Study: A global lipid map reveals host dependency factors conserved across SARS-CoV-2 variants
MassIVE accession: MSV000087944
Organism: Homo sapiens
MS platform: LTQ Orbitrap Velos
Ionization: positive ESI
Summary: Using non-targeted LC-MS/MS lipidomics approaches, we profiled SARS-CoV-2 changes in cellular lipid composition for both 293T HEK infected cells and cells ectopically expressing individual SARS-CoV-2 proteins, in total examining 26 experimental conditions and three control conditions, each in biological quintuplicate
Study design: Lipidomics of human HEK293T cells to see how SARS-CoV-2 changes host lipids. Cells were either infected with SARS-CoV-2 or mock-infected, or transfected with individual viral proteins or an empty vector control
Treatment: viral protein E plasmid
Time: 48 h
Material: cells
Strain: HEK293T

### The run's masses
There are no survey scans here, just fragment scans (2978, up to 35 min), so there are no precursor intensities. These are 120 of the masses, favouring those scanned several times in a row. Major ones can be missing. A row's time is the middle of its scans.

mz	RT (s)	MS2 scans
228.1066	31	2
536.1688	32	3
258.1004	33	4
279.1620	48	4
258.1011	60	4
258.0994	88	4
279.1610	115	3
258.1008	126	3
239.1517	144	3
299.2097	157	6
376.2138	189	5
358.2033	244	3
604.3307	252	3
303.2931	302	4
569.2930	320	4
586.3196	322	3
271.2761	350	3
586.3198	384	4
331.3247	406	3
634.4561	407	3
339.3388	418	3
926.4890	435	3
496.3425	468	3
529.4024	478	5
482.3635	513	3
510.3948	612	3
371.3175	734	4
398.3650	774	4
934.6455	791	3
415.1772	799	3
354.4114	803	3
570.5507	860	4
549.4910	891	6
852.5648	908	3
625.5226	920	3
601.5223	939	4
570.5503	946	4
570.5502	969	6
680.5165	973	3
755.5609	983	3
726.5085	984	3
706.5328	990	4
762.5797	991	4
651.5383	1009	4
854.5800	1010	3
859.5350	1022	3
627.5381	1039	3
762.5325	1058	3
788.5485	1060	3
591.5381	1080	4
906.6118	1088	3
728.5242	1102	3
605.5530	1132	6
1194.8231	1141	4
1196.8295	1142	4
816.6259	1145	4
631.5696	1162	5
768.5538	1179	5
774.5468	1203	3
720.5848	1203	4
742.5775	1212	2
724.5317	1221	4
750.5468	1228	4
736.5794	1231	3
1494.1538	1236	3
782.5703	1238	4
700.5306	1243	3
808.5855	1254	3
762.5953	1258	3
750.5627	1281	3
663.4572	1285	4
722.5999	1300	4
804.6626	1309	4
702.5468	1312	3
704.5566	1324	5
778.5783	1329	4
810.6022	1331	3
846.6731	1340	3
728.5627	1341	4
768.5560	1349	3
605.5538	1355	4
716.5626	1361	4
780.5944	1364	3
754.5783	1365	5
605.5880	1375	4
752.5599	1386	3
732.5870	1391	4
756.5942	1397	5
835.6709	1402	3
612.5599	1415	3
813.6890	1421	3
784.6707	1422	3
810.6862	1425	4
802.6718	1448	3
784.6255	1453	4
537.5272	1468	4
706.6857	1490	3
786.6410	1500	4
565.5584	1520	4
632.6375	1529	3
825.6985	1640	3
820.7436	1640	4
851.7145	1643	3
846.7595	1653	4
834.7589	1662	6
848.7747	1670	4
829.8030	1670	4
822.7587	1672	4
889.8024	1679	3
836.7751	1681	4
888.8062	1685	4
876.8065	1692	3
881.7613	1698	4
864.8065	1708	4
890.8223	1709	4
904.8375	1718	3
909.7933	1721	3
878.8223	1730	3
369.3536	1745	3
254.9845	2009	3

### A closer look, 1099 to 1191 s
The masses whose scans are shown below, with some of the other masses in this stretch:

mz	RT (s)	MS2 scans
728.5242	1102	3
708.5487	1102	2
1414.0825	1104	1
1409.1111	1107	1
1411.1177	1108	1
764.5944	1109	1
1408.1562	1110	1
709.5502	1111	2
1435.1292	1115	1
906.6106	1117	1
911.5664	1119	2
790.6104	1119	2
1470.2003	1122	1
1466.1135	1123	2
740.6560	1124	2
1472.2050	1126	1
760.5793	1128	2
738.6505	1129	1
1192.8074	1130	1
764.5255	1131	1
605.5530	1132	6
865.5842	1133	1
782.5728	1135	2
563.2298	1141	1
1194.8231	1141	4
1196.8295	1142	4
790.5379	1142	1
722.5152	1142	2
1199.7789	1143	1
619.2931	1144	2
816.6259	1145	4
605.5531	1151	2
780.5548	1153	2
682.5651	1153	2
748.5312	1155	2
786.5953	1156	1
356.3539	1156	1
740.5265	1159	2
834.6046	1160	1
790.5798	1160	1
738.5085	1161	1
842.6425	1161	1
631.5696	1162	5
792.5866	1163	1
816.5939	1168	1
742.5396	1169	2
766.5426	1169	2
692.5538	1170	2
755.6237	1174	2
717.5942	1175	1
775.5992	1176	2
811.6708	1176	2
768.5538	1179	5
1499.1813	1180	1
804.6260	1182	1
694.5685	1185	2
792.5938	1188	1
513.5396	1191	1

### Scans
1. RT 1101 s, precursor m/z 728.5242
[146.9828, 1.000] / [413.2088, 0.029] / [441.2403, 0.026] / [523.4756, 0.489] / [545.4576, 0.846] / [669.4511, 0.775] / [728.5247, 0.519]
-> Composition C38H76NNaO8P+; not identified further. Confidence 0.96. Likely class: Glycerophospholipids.
Fragment ions:
  m/z 728.5247 C38H76NNaO8P+ (precursor)
  m/z 669.4511 C35H67NaO8P+ loss of C3H9N
  m/z 545.4576 C33H62NaO4+
  m/z 523.4756 C33H63O4+
  m/z 146.9828 C2H5NaO4P+

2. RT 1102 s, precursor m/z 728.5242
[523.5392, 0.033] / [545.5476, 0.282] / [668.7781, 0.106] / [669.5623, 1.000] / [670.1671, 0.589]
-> Composition C38H76NNaO8P+; not identified further. A better scan would help confirm this. Some main peaks are unassigned, so the spectrum may be mixed.

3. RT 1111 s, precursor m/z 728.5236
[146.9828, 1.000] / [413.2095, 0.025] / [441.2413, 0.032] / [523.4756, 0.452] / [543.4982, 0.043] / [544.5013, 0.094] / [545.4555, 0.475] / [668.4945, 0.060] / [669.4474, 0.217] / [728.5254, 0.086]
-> Likely formula C38H76NO8P ([M+Na]+, ion C38H76NNaO8P+). Confidence 0.90. Likely class: Glycerophospholipids.
Fragment ions:
  m/z 728.5254 C38H76NNaO8P+ (precursor)
  m/z 545.4555 C33H62NaO4+
  m/z 523.4756 C33H63O4+
  m/z 146.9828 C2H5NaO4P+

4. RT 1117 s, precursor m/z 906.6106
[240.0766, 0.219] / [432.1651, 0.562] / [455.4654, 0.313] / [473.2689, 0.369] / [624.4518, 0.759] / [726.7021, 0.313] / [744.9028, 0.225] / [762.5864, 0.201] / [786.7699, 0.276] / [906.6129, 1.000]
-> Composition C47H89NO13P+; not identified further. Confidence 0.94. Likely class: Glycerophospholipids. Another ion of the same compound would help confirm this.
Fragment ions:
  m/z 906.6129 C47H89NO13P+ (precursor)
  m/z 762.5864 C45H81NO6P+
  m/z 624.4518 C35H62NO8+
  m/z 473.2689 C24H42O7P+
  m/z 455.4654 C33H59+
  m/z 432.1651 C15H31NO11P+

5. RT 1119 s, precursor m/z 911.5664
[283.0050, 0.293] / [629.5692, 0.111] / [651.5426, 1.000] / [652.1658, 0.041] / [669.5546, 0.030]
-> A weak lead: PI 38:3, C47H85O13P, [M+Na]+. Another ion of the same compound would help confirm this. Confidence 0.69.
Fragment ions:
  m/z 651.5426 C36H75O9+
  m/z 629.5692 C45H73O+

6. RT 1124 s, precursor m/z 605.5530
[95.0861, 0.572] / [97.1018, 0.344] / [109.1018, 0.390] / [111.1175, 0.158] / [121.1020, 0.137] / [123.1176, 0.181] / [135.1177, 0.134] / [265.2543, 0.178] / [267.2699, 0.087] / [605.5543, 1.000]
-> Likely formula C39H74O5 ([M+H-H2O]+, ion C39H73O4+). Confidence 0.95. Likely class: Glycerolipids.
Fragment ions:
  m/z 605.5543 C39H73O4+ (precursor)
  m/z 267.2699 C18H35O+
  m/z 265.2543 C18H33O+
  m/z 135.1177 C10H15+
  m/z 123.1176 C9H15+
  m/z 121.1020 C9H13+
  m/z 111.1175 C8H15+
  m/z 109.1018 C8H13+
  m/z 97.1018 C7H13+
  m/z 95.0861 C7H11+

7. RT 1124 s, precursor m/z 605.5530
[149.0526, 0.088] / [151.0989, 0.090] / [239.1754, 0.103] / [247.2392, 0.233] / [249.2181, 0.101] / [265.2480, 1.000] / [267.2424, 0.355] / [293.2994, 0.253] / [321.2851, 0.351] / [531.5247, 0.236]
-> Best ion formula, uncertain: C39H73O4+. A better scan would help confirm this. Some main peaks are unassigned, so the spectrum may be mixed.

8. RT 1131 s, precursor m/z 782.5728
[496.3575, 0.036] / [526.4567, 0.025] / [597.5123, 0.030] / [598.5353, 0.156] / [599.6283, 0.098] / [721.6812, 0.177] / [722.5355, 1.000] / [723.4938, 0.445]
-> Best ion formula, uncertain: C44H81NO8P+. A better scan would help confirm this. Some main peaks are unassigned, so the spectrum may be mixed.

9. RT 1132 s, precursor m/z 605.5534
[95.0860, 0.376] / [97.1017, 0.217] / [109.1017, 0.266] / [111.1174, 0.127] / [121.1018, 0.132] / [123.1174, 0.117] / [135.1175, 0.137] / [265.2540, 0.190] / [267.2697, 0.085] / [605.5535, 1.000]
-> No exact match. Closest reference: DG 34:1 ([M+H-H2O]+ 577.5190), shifted by +28.0313 (+C2H4). Ion formula C39H73O4+. The scaffold is a hypothesis.
Fragment ions:
  m/z 605.5535 C39H73O4+ (precursor)
  m/z 267.2697 C18H35O+
  m/z 265.2540 C18H33O+
  m/z 135.1175 C10H15+
  m/z 123.1174 C9H15+
  m/z 121.1018 C9H13+
  m/z 111.1174 C8H15+
  m/z 109.1017 C8H13+
  m/z 97.1017 C7H13+
  m/z 95.0860 C7H11+

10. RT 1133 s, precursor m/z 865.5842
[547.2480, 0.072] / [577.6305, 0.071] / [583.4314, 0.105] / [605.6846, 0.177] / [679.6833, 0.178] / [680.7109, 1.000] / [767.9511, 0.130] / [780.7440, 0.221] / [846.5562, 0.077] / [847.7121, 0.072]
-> Best ion formula, uncertain: C45H86O13P+. Another ion of the same compound would help confirm this. Some main peaks are unassigned, so the spectrum may be mixed.

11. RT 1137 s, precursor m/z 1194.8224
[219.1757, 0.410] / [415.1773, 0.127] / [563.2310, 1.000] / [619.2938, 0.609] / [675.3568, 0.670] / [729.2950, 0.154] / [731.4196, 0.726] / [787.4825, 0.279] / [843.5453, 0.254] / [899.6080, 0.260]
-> Best ion formula, uncertain: C73H112NO12+. Confidence 0.35.
Fragment ions:
  m/z 899.6080 C56H83O9+
  m/z 843.5453 C52H75O9+
  m/z 787.4825 C48H67O9+
  m/z 731.4196 C44H59O9+
  m/z 729.2950 C41H45O12+
  m/z 675.3568 C40H51O9+
  m/z 415.1773 C23H27O7+
  m/z 219.1757 C15H23O+

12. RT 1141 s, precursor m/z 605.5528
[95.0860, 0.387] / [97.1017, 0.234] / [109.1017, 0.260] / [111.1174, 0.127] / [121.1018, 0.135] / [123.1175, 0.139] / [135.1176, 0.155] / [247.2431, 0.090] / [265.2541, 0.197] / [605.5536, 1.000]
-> Composition C39H73O4+; not identified further. Confidence 0.96. Likely class: Glycerolipids.
Fragment ions:
  m/z 605.5536 C39H73O4+ (precursor)
  m/z 265.2541 C18H33O+
  m/z 247.2431 C18H31+
  m/z 135.1176 C10H15+
  m/z 123.1175 C9H15+
  m/z 121.1018 C9H13+
  m/z 111.1174 C8H15+
  m/z 109.1017 C8H13+
  m/z 97.1017 C7H13+
  m/z 95.0860 C7H11+

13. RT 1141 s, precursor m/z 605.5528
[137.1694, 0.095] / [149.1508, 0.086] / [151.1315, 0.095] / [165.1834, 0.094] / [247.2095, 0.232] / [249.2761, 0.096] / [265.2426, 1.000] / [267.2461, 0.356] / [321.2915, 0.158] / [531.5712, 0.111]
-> Best ion formula, uncertain: C39H73O4+. A better scan would help confirm this. Some main peaks are unassigned, so the spectrum may be mixed.

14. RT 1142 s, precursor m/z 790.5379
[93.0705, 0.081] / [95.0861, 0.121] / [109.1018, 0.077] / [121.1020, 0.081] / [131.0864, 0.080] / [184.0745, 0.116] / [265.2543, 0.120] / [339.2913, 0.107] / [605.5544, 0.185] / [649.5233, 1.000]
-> Fragments with one fitting formula: 131.0864 C10H11+, 121.1020 C9H13+, 109.1018 C8H13+, 95.0861 C7H11+, 93.0705 C7H9+. No confident formula. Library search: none.

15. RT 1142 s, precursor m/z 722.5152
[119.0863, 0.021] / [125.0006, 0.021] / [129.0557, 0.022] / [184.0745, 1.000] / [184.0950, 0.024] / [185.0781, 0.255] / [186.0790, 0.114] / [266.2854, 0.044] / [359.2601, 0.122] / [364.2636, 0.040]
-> Composition C41H73NO7P+; not identified further. Confidence 0.99. Likely class: Glycerophospholipids.
Fragment ions:
  m/z 364.2636 C18H39NO4P+
  m/z 359.2601 C23H35O3+
  m/z 266.2854 C18H36N+
  m/z 184.0745 C5H15NO4P+

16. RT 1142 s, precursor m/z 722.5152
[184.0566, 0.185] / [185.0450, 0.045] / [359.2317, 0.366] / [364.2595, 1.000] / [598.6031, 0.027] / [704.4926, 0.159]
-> Best ion formula, uncertain: C41H73NO7P+. A better scan would help confirm this.

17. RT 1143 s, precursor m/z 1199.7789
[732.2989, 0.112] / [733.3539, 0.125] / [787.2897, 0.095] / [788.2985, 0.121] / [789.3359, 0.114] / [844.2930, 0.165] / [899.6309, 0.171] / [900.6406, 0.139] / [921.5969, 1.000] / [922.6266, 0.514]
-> Best ion formula, uncertain: C73H108NaO12+.

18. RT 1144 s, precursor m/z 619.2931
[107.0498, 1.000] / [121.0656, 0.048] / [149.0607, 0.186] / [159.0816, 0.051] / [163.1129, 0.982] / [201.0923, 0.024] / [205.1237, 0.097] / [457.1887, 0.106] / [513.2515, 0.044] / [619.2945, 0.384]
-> Ranked ion formulas (unconfirmed): C36H43O9+, score 0.74. The first would be C36H42O9 as [M+H]+. If C36H43O9+: fragments: 513.2515 C29H37O8+, 457.1887 C25H29O8+, 205.1237 C13H17O2+, 163.1129 C11H15O+, 159.0816 C11H11O+, 149.0607 C9H9O2+, 121.0656 C8H9O+, 107.0498 C7H7O+. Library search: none.

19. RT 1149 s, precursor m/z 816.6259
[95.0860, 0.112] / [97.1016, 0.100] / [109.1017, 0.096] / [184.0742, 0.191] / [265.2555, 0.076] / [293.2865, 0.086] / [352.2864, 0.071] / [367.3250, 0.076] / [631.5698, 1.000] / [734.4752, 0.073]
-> Fragments with one fitting formula: 109.1017 C8H13+, 97.1016 C7H13+, 95.0860 C7H11+. No confident formula. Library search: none.

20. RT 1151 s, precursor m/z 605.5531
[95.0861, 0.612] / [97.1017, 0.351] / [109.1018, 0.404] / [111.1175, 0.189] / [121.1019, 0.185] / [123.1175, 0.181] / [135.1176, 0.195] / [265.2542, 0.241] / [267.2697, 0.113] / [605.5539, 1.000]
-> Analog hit: DG 34:1 | [M+H-H2O]+ | delta +28.0313 | +C2H4. Ion formula C39H73O4+. The link is tentative.
Fragment ions:
  m/z 605.5539 C39H73O4+ (precursor)
  m/z 267.2697 C18H35O+
  m/z 265.2542 C18H33O+
  m/z 135.1176 C10H15+
  m/z 123.1175 C9H15+
  m/z 121.1019 C9H13+
  m/z 111.1175 C8H15+
  m/z 109.1018 C8H13+
  m/z 97.1017 C7H13+
  m/z 95.0861 C7H11+

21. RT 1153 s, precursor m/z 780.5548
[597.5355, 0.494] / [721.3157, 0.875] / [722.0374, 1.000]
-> Best ion formula, uncertain: C42H80NNaO8P+. Some main peaks are unassigned, so the spectrum may be mixed.

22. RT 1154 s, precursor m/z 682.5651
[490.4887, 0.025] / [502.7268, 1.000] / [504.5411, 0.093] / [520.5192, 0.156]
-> Reads as inorganic or metal-containing ion. Confidence 0.80.

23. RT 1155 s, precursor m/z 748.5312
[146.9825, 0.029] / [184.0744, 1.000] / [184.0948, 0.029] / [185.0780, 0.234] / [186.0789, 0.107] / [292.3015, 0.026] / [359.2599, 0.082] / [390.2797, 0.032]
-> Composition C43H75NO7P+; not identified further. Confidence 0.96. Likely class: Glycerophospholipids.
Fragment ions:
  m/z 359.2599 C23H35O3+
  m/z 184.0744 C5H15NO4P+

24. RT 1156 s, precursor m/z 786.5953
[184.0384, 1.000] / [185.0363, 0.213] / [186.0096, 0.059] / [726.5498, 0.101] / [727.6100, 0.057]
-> A weak lead: PC 36:3, C44H82NO8P, [M+H]+. What was isolated is the M+2 isotope of that ion. Confidence 0.51.

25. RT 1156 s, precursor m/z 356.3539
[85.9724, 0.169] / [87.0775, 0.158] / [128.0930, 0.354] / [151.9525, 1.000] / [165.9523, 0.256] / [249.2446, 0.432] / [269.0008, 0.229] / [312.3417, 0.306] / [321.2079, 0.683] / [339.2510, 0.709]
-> Best ion formula, uncertain: C22H46NO2+.

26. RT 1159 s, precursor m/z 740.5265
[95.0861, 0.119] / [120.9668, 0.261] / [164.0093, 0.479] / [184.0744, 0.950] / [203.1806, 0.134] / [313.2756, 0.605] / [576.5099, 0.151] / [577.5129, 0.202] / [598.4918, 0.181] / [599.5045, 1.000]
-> Composition C41H75NO8P+; not identified further. Confidence 1.00. Likely class: Glycerophospholipids.
Fragment ions:
  m/z 313.2756 C19H37O3+
  m/z 203.1806 C15H23+
  m/z 184.0744 C5H15NO4P+
  m/z 95.0861 C7H11+

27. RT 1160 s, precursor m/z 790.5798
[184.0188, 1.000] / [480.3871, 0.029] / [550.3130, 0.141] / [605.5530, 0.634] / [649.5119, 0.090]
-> Best ion formula, uncertain: C46H81NO7P+. A better scan would help confirm this. Some main peaks are unassigned, so the spectrum may be mixed.

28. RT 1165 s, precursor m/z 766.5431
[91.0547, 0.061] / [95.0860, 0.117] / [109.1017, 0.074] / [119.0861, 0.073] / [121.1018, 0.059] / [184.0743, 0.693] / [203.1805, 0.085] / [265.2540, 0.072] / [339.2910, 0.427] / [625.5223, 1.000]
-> Composition C43H77NO8P+; not identified further. Confidence 1.00. Likely class: Glycerophospholipids.
Fragment ions:
  m/z 625.5223 C41H69O4+
  m/z 339.2910 C21H39O3+
  m/z 265.2540 C18H33O+
  m/z 203.1805 C15H23+
  m/z 184.0743 C5H15NO4P+
  m/z 121.1018 C9H13+
  m/z 119.0861 C9H11+
  m/z 109.1017 C8H13+
  m/z 95.0860 C7H11+
  m/z 91.0547 C7H7+

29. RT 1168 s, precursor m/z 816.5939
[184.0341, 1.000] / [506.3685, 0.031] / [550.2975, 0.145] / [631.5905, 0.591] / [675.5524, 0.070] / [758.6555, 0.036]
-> Best ion formula, uncertain: C48H83NO7P+. A better scan would help confirm this. Some main peaks are unassigned, so the spectrum may be mixed.

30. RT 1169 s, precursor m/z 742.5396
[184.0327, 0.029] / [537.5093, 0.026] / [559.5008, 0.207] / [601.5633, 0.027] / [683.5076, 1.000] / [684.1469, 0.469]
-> Best ion formula, uncertain: C39H78NNaO8P+. A better scan would help confirm this.

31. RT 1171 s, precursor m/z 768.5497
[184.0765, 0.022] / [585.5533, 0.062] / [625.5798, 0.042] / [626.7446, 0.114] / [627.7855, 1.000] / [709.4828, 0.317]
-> Best ion formula, uncertain: C43H77NO8P+. What was isolated is the M+2 isotope of that ion.

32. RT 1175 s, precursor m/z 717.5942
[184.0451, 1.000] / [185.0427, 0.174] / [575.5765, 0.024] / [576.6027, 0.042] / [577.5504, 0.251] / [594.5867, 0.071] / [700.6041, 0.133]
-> Probably SM 35:1;O2, C40H81N2O6P, as [M+H]+. A better scan would help confirm this. Confidence 0.76.
Fragment ions:
  m/z 594.5867 C38H76NO3+

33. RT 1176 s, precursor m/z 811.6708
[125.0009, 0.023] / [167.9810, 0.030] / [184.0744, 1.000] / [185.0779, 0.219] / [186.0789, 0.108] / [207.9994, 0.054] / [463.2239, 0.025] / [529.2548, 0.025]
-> Lipid: SM 42:3;O2 (C47H91N2O6P, [M+H]+).
Fragment ions:
  m/z 184.0744 C5H15NO4P+

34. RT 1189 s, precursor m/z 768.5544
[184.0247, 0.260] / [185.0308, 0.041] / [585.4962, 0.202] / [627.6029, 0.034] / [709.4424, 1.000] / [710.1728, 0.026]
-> Best ion formula, uncertain: C41H80NNaO8P+. A better scan would help confirm this. Some main peaks are unassigned, so the spectrum may be mixed.

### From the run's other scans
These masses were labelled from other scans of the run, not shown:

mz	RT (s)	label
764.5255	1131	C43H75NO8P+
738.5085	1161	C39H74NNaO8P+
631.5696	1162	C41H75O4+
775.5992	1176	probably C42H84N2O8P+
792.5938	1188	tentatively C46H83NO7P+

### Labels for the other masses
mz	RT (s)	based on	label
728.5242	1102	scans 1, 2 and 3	probably C38H76NO8P [M+Na]+
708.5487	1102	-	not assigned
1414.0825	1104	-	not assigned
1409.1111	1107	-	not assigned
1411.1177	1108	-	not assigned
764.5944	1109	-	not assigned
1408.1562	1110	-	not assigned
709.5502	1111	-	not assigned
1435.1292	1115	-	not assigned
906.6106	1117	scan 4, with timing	probably [M+NH4]+ of the molecule that gives 911.5664 (tentatively PI 38:3)
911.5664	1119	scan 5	tentatively PI 38:3, C47H85O13P [M+Na]+
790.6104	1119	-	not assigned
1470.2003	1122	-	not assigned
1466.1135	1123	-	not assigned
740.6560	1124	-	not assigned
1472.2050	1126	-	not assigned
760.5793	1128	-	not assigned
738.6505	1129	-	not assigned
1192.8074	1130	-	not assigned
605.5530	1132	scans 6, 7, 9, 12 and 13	probably C39H74O5 [M+H-H2O]+
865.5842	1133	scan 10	tentatively C45H86O13P+ (the spectrum may be mixed)
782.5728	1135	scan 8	tentatively C44H81NO8P+ (the spectrum may be mixed)
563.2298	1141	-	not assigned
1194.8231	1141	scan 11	tentatively C73H112NO12+
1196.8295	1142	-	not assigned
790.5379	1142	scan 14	not assigned
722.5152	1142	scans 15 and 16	C41H73NO7P+
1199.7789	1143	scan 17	tentatively C73H108NaO12+
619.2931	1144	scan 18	not assigned
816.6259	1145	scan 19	not assigned
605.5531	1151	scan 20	C39H73O4+
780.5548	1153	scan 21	tentatively C42H80NNaO8P+ (the spectrum may be mixed)
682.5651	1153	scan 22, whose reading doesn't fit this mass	not assigned
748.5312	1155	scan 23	C43H75NO7P+
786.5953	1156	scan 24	perhaps an isotope peak of C44H83NO8P+
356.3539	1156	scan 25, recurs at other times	tentatively C22H46NO2+ (perhaps background, or a peak's tail)
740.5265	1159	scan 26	C41H75NO8P+
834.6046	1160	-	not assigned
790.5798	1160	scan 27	tentatively C46H81NO7P+ (the spectrum may be mixed)
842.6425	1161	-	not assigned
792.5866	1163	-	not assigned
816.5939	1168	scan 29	tentatively C48H83NO7P+ (the spectrum may be mixed)
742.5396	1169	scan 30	tentatively C39H78NNaO8P+
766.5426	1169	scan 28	C43H77NO8P+
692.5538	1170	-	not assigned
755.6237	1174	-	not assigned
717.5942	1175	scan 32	likely SM 35:1;O2, C40H81N2O6P [M+H]+
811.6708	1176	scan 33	SM 42:3;O2, C47H91N2O6P [M+H]+
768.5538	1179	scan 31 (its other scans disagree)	perhaps an isotope peak of C43H77NO8P+
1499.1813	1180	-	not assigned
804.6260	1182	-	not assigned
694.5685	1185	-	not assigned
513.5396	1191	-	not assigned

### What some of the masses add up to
- At 1119 s, 2 masses probably come from one molecule, tentatively PI 38:3 (C47H85O13P): 911.5664 [M+Na]+ and 906.6106 [M+NH4]+.